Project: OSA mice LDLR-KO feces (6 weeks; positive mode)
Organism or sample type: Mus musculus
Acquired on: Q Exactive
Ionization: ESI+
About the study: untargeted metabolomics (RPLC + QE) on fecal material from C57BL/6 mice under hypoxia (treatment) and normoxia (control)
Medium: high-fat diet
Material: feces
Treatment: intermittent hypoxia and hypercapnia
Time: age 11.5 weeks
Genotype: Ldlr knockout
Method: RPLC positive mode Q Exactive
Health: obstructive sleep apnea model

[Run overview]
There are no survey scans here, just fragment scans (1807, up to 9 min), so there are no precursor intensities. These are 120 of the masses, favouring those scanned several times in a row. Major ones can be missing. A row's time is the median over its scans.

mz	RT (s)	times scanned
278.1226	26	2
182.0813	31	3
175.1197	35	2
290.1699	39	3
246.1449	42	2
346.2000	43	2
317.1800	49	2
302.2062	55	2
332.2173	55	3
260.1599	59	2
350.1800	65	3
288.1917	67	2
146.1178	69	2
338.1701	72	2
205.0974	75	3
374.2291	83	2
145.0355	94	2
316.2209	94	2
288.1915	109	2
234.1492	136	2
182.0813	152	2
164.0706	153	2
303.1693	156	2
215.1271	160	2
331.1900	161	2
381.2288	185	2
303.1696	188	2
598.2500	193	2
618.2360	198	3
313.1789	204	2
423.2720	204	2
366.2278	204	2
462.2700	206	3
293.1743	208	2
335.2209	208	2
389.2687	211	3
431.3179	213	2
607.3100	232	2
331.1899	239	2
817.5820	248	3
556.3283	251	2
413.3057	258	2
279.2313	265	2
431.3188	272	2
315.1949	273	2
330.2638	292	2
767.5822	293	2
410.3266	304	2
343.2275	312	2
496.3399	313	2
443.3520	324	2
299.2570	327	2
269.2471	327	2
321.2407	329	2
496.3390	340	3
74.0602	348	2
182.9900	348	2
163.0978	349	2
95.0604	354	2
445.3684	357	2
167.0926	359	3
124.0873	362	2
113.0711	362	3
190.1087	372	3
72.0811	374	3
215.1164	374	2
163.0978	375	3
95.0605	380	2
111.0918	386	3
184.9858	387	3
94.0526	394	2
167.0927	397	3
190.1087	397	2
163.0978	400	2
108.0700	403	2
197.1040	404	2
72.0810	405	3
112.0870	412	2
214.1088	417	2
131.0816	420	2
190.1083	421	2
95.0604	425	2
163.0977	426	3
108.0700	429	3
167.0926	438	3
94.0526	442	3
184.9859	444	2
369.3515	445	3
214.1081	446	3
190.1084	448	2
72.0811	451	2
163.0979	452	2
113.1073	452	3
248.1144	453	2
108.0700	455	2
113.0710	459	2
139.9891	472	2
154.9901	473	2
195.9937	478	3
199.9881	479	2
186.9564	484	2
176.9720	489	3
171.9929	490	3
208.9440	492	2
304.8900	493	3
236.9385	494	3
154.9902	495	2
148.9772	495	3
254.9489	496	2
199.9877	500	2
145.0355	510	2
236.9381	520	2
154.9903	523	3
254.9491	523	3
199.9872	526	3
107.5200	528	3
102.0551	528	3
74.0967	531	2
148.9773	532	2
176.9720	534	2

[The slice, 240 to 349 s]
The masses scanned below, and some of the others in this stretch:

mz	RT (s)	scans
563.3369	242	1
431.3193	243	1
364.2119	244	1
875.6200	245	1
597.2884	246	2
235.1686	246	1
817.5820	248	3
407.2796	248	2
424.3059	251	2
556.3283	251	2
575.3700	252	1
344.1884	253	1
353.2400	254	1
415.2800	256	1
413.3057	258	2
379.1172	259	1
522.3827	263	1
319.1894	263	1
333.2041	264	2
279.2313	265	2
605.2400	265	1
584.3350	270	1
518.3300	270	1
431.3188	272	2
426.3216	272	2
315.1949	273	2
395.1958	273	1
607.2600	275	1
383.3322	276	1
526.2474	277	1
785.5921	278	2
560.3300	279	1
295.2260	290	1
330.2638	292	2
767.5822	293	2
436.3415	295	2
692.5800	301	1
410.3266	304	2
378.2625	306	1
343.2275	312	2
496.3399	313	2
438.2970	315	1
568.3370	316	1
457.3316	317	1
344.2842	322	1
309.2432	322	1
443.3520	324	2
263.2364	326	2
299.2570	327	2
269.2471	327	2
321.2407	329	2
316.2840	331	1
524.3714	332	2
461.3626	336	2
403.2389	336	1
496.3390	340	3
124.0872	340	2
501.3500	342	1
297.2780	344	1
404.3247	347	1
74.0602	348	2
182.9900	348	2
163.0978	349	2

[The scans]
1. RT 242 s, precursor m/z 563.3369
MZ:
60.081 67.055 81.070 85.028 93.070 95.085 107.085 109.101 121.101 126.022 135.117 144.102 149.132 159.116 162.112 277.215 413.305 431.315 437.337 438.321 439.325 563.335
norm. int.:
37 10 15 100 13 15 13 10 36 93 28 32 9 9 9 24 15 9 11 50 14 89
Likely formula C27H50N2O8S ([M+H]+, ion C27H51N2O8S+). (p = 0.95).
Peak formulas, by exact mass: 563.335: C27H51N2O8S+ (precursor) | 438.321: C25H44NO5+ | 437.337: C25H45N2O4+ | 277.215: C18H29O2+ | 162.112: C7H16NO3+ | 159.116: C12H15+ | 149.132: C11H17+ | 144.102: C7H14NO2+ | 135.117: C10H15+ | 126.022: C2H8NO3S+ | 121.101: C9H13+ | 109.101: C8H13+ | 107.085: C8H11+ | 95.085: C7H11+ | 93.070: C7H9+ | 85.028: C4H5O2+ | 81.070: C6H9+ | 67.055: C5H7+ | 60.081: C3H10N+
Structure candidates for C27H50N2O8S [M+H]+, most likely first: C[N+](C)(C)CC(CC(=O)[O-])OC(=O)CCCCCCCC=CCCCCCCCC(=O)NCCS(=O)(=O)O (in silico) (19%) | something else (81%)

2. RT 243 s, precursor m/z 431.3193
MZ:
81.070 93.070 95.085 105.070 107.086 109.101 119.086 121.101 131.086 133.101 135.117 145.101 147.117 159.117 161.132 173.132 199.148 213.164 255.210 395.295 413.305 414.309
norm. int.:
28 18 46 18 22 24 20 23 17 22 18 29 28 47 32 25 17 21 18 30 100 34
CC(CCCC(CO)C(=O)O)C1CCC2C3C(O)CC4CC(O)CCC4(C)C3CC(O)C12C or a close isomer (C27H46O6, [M+H-2H2O]+). (p = 0.90). Likely class: Steroids and steroid derivatives.
Peak formulas, by exact mass: 413.305: C27H41O3+ | 395.295: C27H39O2+ | 255.210: C19H27+ | 213.164: C16H21+ | 199.148: C15H19+ | 173.132: C13H17+ | 161.132: C12H17+ | 159.117: C12H15+ | 147.117: C11H15+ | 145.101: C11H13+ | 135.117: C10H15+ | 133.101: C10H13+ | 131.086: C10H11+ | 121.101: C9H13+ | 119.086: C9H11+ | 109.101: C8H13+ | 107.086: C8H11+ | 105.070: C8H9+ | 95.085: C7H11+ | 93.070: C7H9+ | 81.070: C6H9+
Structure candidates for C27H46O6 [M+H-2H2O]+, most likely first: CC(CCCC(CO)C(=O)O)C1CCC2C3C(O)CC4CC(O)CCC4(C)C3CC(O)C12C (32%) | CC(CCC(O)C(C)C(=O)O)C1CCC2C3C(O)CC4CC(O)CCC4(C)C3CC(O)C12C (7%) | CC(CC(O)CC(C)C1CCC2C3C(O)CC4CC(O)CCC4(C)C3CC(O)C12C)C(=O)O (4%) | something else (57%)

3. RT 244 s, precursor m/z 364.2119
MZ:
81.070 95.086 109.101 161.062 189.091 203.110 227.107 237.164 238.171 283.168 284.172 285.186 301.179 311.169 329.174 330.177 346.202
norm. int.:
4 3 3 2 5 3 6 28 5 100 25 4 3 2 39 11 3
Likely formula C20H26O5 ([M+NH4]+, ion C20H30NO5+). (p = 0.98).
Peak formulas, by exact mass: 329.174: C20H25O4+ | 283.168: C19H23O2+ | 237.164: C18H21+ | 189.091: C12H13O2+
Structure candidates for C20H26O5 [M+NH4]+, most likely first: CC(C(=O)O)c1ccc2c(c1)C(O)CC1C(C)(C(=O)O)CCCC21C (in silico) (8%) | CC(CO)c1ccc2c(c1)C(=O)CC1C(C)(C(=O)O)CCC(O)C21C (5%) | something else (87%)

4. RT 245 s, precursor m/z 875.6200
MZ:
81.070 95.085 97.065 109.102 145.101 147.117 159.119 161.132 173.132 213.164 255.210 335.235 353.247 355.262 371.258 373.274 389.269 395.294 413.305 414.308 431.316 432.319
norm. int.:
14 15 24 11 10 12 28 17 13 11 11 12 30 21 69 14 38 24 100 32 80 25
Low-mass fragments fit 173.132 C13H17+, 161.132 C12H17+, 147.117 C11H15+, 145.101 C11H13+, 109.102 C8H13+, 95.085 C7H11+, 81.070 C6H9+.

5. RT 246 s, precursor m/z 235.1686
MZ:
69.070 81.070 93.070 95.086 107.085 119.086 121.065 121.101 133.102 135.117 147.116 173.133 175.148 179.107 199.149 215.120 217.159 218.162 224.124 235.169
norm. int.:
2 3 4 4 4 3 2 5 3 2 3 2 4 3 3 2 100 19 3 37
[M+H]+ of C15H22O2; a weak lead is Valerenic acid, CC(=CC1CCC(C)C2CCC(C)=C12)C(=O)O or something close to it. (p = 0.57).
Peak formulas, by exact mass: 235.169: C15H23O2+ (precursor) | 217.159: C15H21O+ | 175.148: C13H19+ | 121.101: C9H13+ | 107.085: C8H11+
Structure candidates for C15H22O2 [M+H]+, most likely first: Valerenic acid, CC(=CC1CCC(C)C2CCC(C)=C12)C(=O)O (43%) | something else (57%)

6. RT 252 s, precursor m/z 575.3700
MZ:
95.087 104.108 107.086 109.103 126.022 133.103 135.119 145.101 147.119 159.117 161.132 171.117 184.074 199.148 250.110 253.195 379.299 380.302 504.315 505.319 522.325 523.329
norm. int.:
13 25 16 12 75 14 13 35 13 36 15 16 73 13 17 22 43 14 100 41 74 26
Formula C29H51NO7S ([M+NH4]+), rings plus double bonds: 5. No structure assigned.
Peak formulas, by exact mass: 522.325: C29H48NO5S+ | 504.315: C29H46NO4S+ | 253.195: C19H25+ | 250.110: C10H20NO4S+ | 199.148: C15H19+ | 171.117: C13H15+ | 161.132: C12H17+ | 159.117: C12H15+ | 145.101: C11H13+ | 126.022: C2H8NO3S+ | 107.086: C8H11+ | 104.108: C5H14NO+ | 95.087: C7H11+

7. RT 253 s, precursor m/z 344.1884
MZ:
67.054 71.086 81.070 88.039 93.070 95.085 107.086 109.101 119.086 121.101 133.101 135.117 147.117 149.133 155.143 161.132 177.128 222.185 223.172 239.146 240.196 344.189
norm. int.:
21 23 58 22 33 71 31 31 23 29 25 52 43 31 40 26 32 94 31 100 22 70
Likely formula C17H29NO4S ([M+H]+, ion C17H30NO4S+). (p = 0.73).
Peak formulas, by exact mass: 344.189: C17H30NO4S+ (precursor) | 240.196: C14H26NO2+ | 239.146: C14H23OS+ | 222.185: C14H24NO+ | 177.128: C12H17O+ | 161.132: C12H17+ | 155.143: C10H19O+ | 149.133: C11H17+ | 147.117: C11H15+ | 135.117: C10H15+ | 133.101: C10H13+ | 121.101: C9H13+ | 119.086: C9H11+ | 109.101: C8H13+ | 107.086: C8H11+ | 95.085: C7H11+ | 93.070: C7H9+ | 88.039: C3H6NO2+ | 81.070: C6H9+ | 71.086: C5H11+ | 67.054: C5H7+

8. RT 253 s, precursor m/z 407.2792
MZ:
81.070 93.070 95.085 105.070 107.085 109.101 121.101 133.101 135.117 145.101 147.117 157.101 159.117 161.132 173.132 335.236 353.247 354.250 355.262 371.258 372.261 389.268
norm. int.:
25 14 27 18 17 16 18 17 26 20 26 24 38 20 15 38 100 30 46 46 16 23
Level 3: C24H38O5 | [M+H]+ | CC(CCC(=O)O)C1CCC2C3C(=O)C(O)C4CC(O)CCC4(C)C3CCC12C or isomer.
Peak formulas, by exact mass: 389.268: C24H37O4+ | 371.258: C24H35O3+ | 353.247: C24H33O2+ | 335.236: C24H31O+ | 173.132: C13H17+ | 161.132: C12H17+ | 159.117: C12H15+ | 157.101: C12H13+ | 147.117: C11H15+ | 145.101: C11H13+ | 135.117: C10H15+ | 133.101: C10H13+ | 121.101: C9H13+ | 109.101: C8H13+ | 107.085: C8H11+ | 105.070: C8H9+ | 95.085: C7H11+ | 93.070: C7H9+ | 81.070: C6H9+

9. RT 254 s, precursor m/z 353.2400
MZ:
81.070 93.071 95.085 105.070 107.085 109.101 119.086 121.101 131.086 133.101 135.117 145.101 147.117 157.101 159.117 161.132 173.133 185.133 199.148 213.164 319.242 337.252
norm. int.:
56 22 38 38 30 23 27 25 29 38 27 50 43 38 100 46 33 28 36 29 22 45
Low-mass fragments fit 147.117 C11H15+, 145.101 C11H13+, 135.117 C10H15+, 133.101 C10H13+, 131.086 C10H11+, 121.101 C9H13+, 119.086 C9H11+, 109.101 C8H13+, 107.085 C8H11+, 105.070 C8H9+, 95.085 C7H11+, 93.071 C7H9+, 81.070 C6H9+.

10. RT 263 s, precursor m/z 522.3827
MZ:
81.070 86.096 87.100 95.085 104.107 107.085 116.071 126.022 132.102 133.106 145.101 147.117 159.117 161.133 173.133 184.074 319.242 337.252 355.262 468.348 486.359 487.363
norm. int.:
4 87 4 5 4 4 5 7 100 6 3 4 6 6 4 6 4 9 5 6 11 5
Likely formula C30H51NO6 ([M+H]+, ion C30H52NO6+). (p = 0.96).
Peak formulas, by exact mass: 486.359: C30H48NO4+ | 468.348: C30H46NO3+ | 161.133: C12H17+ | 159.117: C12H15+ | 147.117: C11H15+ | 132.102: C6H14NO2+ | 116.071: C5H10NO2+ | 107.085: C8H11+ | 104.107: C5H14NO+ | 95.085: C7H11+ | 86.096: C5H12N+ | 81.070: C6H9+
Structure candidates for C30H51NO6 [M+H]+, most likely first: CC(C)CC(NC(=O)CCC(C)C1CCC2C3C(O)C(O)C4CC(O)CCC4(C)C3CCC12C)C(=O)O (in silico) (20%) | Ile/Leu-gMCA, CCC(C)C(NC(=O)CCC(C)C1CCC2C3C(O)C(O)C4CC(O)CCC4(C)C3CCC12C)C(=O)O (in silico) (3%) | something else (77%)

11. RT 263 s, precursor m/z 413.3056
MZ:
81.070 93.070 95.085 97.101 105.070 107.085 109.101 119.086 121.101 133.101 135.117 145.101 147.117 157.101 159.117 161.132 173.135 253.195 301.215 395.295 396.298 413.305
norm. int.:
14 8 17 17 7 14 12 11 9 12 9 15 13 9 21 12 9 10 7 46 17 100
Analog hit: trihydroxycholestanoic acid | CC(CCCC(C)C1CCC2C3C(O)CC4CC(O)CCC4(C)C3CC(O)C12C)C(=O)O | [M+H-2H2O]+ | delta -2.0157 | -H2. Ion formula C27H41O3+. The link is tentative.
Peak formulas, by exact mass: 413.305: C27H41O3+ (precursor) | 395.295: C27H39O2+ | 301.215: C20H29O2+ | 253.195: C19H25+ | 161.132: C12H17+ | 159.117: C12H15+ | 157.101: C12H13+ | 147.117: C11H15+ | 145.101: C11H13+ | 135.117: C10H15+ | 133.101: C10H13+ | 121.101: C9H13+ | 119.086: C9H11+ | 109.101: C8H13+ | 107.085: C8H11+ | 105.070: C8H9+ | 95.085: C7H11+ | 93.070: C7H9+

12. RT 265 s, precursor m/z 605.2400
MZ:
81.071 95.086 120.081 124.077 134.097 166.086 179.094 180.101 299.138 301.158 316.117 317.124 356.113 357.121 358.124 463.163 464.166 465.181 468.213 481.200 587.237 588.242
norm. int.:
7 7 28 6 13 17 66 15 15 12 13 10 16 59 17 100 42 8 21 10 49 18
Low-mass fragments fit 134.097 C9H12N+, 120.081 C8H10N+, 95.086 C7H11+, 81.071 C6H9+. Often a marker: 120.081 (phenylalanine immonium); isomers are possible.

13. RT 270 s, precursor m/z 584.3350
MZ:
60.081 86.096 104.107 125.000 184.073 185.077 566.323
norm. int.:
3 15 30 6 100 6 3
Tentatively the lipid LPC 22:6;O (C30H50NO8P, [M+H]+). (p = 0.58).
Peak formulas, by exact mass: 184.073: C5H15NO4P+ | 125.000: C2H6O4P+ | 104.107: C5H14NO+ | 86.096: C5H12N+

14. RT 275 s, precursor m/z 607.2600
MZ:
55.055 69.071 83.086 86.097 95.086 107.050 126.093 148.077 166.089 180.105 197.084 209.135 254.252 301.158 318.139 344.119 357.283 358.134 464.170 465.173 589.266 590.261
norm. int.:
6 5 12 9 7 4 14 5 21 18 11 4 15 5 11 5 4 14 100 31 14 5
Low-mass fragments fit 95.086 C7H11+, 86.097 C5H12N+, 83.086 C6H11+, 55.055 C4H7+.

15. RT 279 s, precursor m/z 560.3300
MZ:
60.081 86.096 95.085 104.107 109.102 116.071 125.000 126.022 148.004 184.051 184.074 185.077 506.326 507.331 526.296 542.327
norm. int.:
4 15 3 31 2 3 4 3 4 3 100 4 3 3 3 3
Low-mass fragments fit 104.107 C5H14NO+, 86.096 C5H12N+. Often a marker: 104.107 (choline); isomers are possible.

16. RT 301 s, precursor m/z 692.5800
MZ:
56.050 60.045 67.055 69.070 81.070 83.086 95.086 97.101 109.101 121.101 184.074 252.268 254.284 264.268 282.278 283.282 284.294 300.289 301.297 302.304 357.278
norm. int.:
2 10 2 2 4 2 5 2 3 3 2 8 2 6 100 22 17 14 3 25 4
Ranked ion formulas (unconfirmed): C42H78NO6+, score 0.64. Assuming C42H78NO6+: peaks explained: 357.278 C24H37O2+, 302.304 C18H40NO2+, 300.289 C18H38NO2+, 284.294 C18H38NO+, 282.278 C18H36NO+, 264.268 C18H34N+, 252.268 C17H34N+, 95.086 C7H11+, 81.070 C6H9+.

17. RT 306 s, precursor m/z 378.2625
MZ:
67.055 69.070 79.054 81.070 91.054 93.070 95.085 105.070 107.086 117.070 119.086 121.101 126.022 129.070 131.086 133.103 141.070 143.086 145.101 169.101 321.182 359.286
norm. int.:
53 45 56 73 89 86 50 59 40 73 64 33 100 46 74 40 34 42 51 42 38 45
Ion formula C22H36NO4+; adduct and structure open. (p = 1.00).
Peak formulas, by exact mass: 169.101: C13H13+ | 145.101: C11H13+ | 143.086: C11H11+ | 141.070: C11H9+ | 131.086: C10H11+ | 129.070: C10H9+ | 121.101: C9H13+ | 119.086: C9H11+ | 117.070: C9H9+ | 107.086: C8H11+ | 105.070: C8H9+ | 95.085: C7H11+ | 93.070: C7H9+ | 91.054: C7H7+ | 81.070: C6H9+ | 79.054: C6H7+ | 69.070: C5H9+ | 67.055: C5H7+

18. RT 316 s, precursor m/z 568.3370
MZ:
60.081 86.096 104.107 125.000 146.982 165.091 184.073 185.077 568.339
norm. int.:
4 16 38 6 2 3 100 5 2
Tentatively the lipid LPC 22:6 (C30H50NO7P, [M+H]+). (p = 0.56).
Peak formulas, by exact mass: 568.339: C30H51NO7P+ (precursor) | 184.073: C5H15NO4P+ | 125.000: C2H6O4P+ | 104.107: C5H14NO+ | 86.096: C5H12N+

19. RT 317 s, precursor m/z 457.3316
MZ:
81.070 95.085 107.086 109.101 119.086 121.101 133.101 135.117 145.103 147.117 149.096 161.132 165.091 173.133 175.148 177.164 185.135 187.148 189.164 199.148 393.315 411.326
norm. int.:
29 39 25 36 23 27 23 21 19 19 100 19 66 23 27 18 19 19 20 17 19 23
Losses from the precursor: CH2O2 to 411.326, CH2O2 + H2O to 393.315. Low-mass fragments fit 173.133 C13H17+, 161.132 C12H17+, 147.117 C11H15+, 135.117 C10H15+, 133.101 C10H13+, 121.101 C9H13+, 119.086 C9H11+, 109.101 C8H13+, 107.086 C8H11+, 95.085 C7H11+, 81.070 C6H9+.

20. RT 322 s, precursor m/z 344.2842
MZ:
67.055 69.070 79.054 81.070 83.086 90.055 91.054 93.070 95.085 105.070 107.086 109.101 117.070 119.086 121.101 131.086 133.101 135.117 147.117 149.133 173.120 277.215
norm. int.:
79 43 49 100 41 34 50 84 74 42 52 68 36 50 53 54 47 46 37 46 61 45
Low-mass fragments fit 135.117 C10H15+, 133.101 C10H13+, 131.086 C10H11+, 121.101 C9H13+, 119.086 C9H11+, 117.070 C9H9+, 109.101 C8H13+, 107.086 C8H11+, 105.070 C8H9+, 95.085 C7H11+, 93.070 C7H9+, 91.054 C7H7+, 90.055 C3H8NO2+, 83.086 C6H11+, 81.070 C6H9+, 79.054 C6H7+, 69.070 C5H9+, 67.055 C5H7+. Often a marker: 91.054 (benzyl or tropylium); isomers are possible.

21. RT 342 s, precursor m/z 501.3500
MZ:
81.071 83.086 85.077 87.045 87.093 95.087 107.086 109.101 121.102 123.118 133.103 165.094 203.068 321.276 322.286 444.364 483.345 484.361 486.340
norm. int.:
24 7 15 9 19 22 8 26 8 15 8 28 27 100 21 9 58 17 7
Low-mass fragments fit 121.102 C9H13+, 109.101 C8H13+, 107.086 C8H11+, 95.087 C7H11+, 87.093 C4H11N2+, 87.045 C4H7O2+, 85.077 C4H9N2+, 83.086 C6H11+, 81.071 C6H9+.

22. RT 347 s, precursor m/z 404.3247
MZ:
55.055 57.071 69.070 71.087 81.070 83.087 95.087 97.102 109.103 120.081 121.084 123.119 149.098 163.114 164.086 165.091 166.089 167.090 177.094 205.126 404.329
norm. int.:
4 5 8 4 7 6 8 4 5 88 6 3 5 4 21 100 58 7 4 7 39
Low-mass fragments fit 120.081 C8H10N+, 95.087 C7H11+, 83.087 C6H11+, 81.070 C6H9+, 69.070 C5H9+. Often a marker: 120.081 (phenylalanine immonium); isomers are possible.

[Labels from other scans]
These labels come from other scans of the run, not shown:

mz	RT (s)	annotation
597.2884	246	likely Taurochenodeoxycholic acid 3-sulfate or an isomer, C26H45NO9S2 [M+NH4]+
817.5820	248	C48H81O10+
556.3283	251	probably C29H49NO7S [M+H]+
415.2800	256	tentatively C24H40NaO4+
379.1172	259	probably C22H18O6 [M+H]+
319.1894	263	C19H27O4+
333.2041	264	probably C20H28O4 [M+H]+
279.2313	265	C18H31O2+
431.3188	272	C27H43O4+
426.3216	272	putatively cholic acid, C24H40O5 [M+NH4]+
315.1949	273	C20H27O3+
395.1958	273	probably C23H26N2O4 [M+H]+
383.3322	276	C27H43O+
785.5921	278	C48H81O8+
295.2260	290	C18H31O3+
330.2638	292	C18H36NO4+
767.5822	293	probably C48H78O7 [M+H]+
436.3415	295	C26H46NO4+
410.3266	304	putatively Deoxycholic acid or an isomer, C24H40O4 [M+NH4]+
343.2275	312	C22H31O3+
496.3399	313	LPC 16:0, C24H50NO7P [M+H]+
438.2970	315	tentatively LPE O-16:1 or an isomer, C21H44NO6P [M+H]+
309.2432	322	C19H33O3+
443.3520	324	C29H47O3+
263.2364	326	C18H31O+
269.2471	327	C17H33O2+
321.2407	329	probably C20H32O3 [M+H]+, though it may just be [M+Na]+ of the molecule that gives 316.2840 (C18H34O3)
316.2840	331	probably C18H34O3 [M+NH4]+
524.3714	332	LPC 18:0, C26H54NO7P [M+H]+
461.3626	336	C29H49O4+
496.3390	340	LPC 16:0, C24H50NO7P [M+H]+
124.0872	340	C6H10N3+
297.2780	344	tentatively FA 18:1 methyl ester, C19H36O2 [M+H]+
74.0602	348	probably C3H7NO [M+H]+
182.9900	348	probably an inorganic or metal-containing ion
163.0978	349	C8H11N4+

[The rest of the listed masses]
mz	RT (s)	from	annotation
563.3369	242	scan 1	probably C27H50N2O8S [M+H]+
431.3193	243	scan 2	CC(CCCC(CO)C(=O)O)C1CCC2C3C(O)CC4CC(O)CCC4(C)C3CC(O)C12C or an isomer, C27H46O6 [M+H-2H2O]+
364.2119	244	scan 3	probably C20H26O5 [M+NH4]+
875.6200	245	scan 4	unlabelled
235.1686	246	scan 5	tentatively Valerenic acid or an isomer, C15H22O2 [M+H]+
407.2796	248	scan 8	tentatively CC(CCC(=O)O)C1CCC2C3C(=O)C(O)C4CC(O)CCC4(C)C3CCC12C or an isomer, C24H38O5 [M+H]+
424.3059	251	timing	probably [M+NH4]+ of the molecule that gives 407.2796 (C24H38O5)
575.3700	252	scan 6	probably C29H51NO7S [M+NH4]+
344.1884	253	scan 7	probably C17H29NO4S [M+H]+
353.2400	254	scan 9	unlabelled
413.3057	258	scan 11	C27H41O3+
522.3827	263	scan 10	probably C30H51NO6 [M+H]+
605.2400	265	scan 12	unlabelled
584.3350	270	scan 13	tentatively LPC 22:6;O, C30H50NO8P [M+H]+
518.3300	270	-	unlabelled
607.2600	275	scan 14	unlabelled
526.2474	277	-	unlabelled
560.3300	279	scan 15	unlabelled
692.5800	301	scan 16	unlabelled
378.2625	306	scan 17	C22H36NO4+
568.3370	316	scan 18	tentatively LPC 22:6, C30H50NO7P [M+H]+
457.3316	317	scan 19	unlabelled
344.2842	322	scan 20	unlabelled
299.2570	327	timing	probably [M+H]+ of the molecule that gives 316.2840 (C18H34O3)
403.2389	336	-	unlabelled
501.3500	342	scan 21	unlabelled
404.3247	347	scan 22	unlabelled

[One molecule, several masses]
- At 248 s, 2 masses probably come from one molecule, tentatively CC(CCC(=O)O)C1CCC2C3C(=O)C(O)C4CC(O)CCC4(C)C3CCC12C or an isomer (C24H38O5): 407.2796 [M+H]+ and 424.3059 [M+NH4]+.
- At 331 s, 2 masses probably come from one molecule, C18H34O3: 316.2840 [M+NH4]+ and 299.2570 [M+H]+.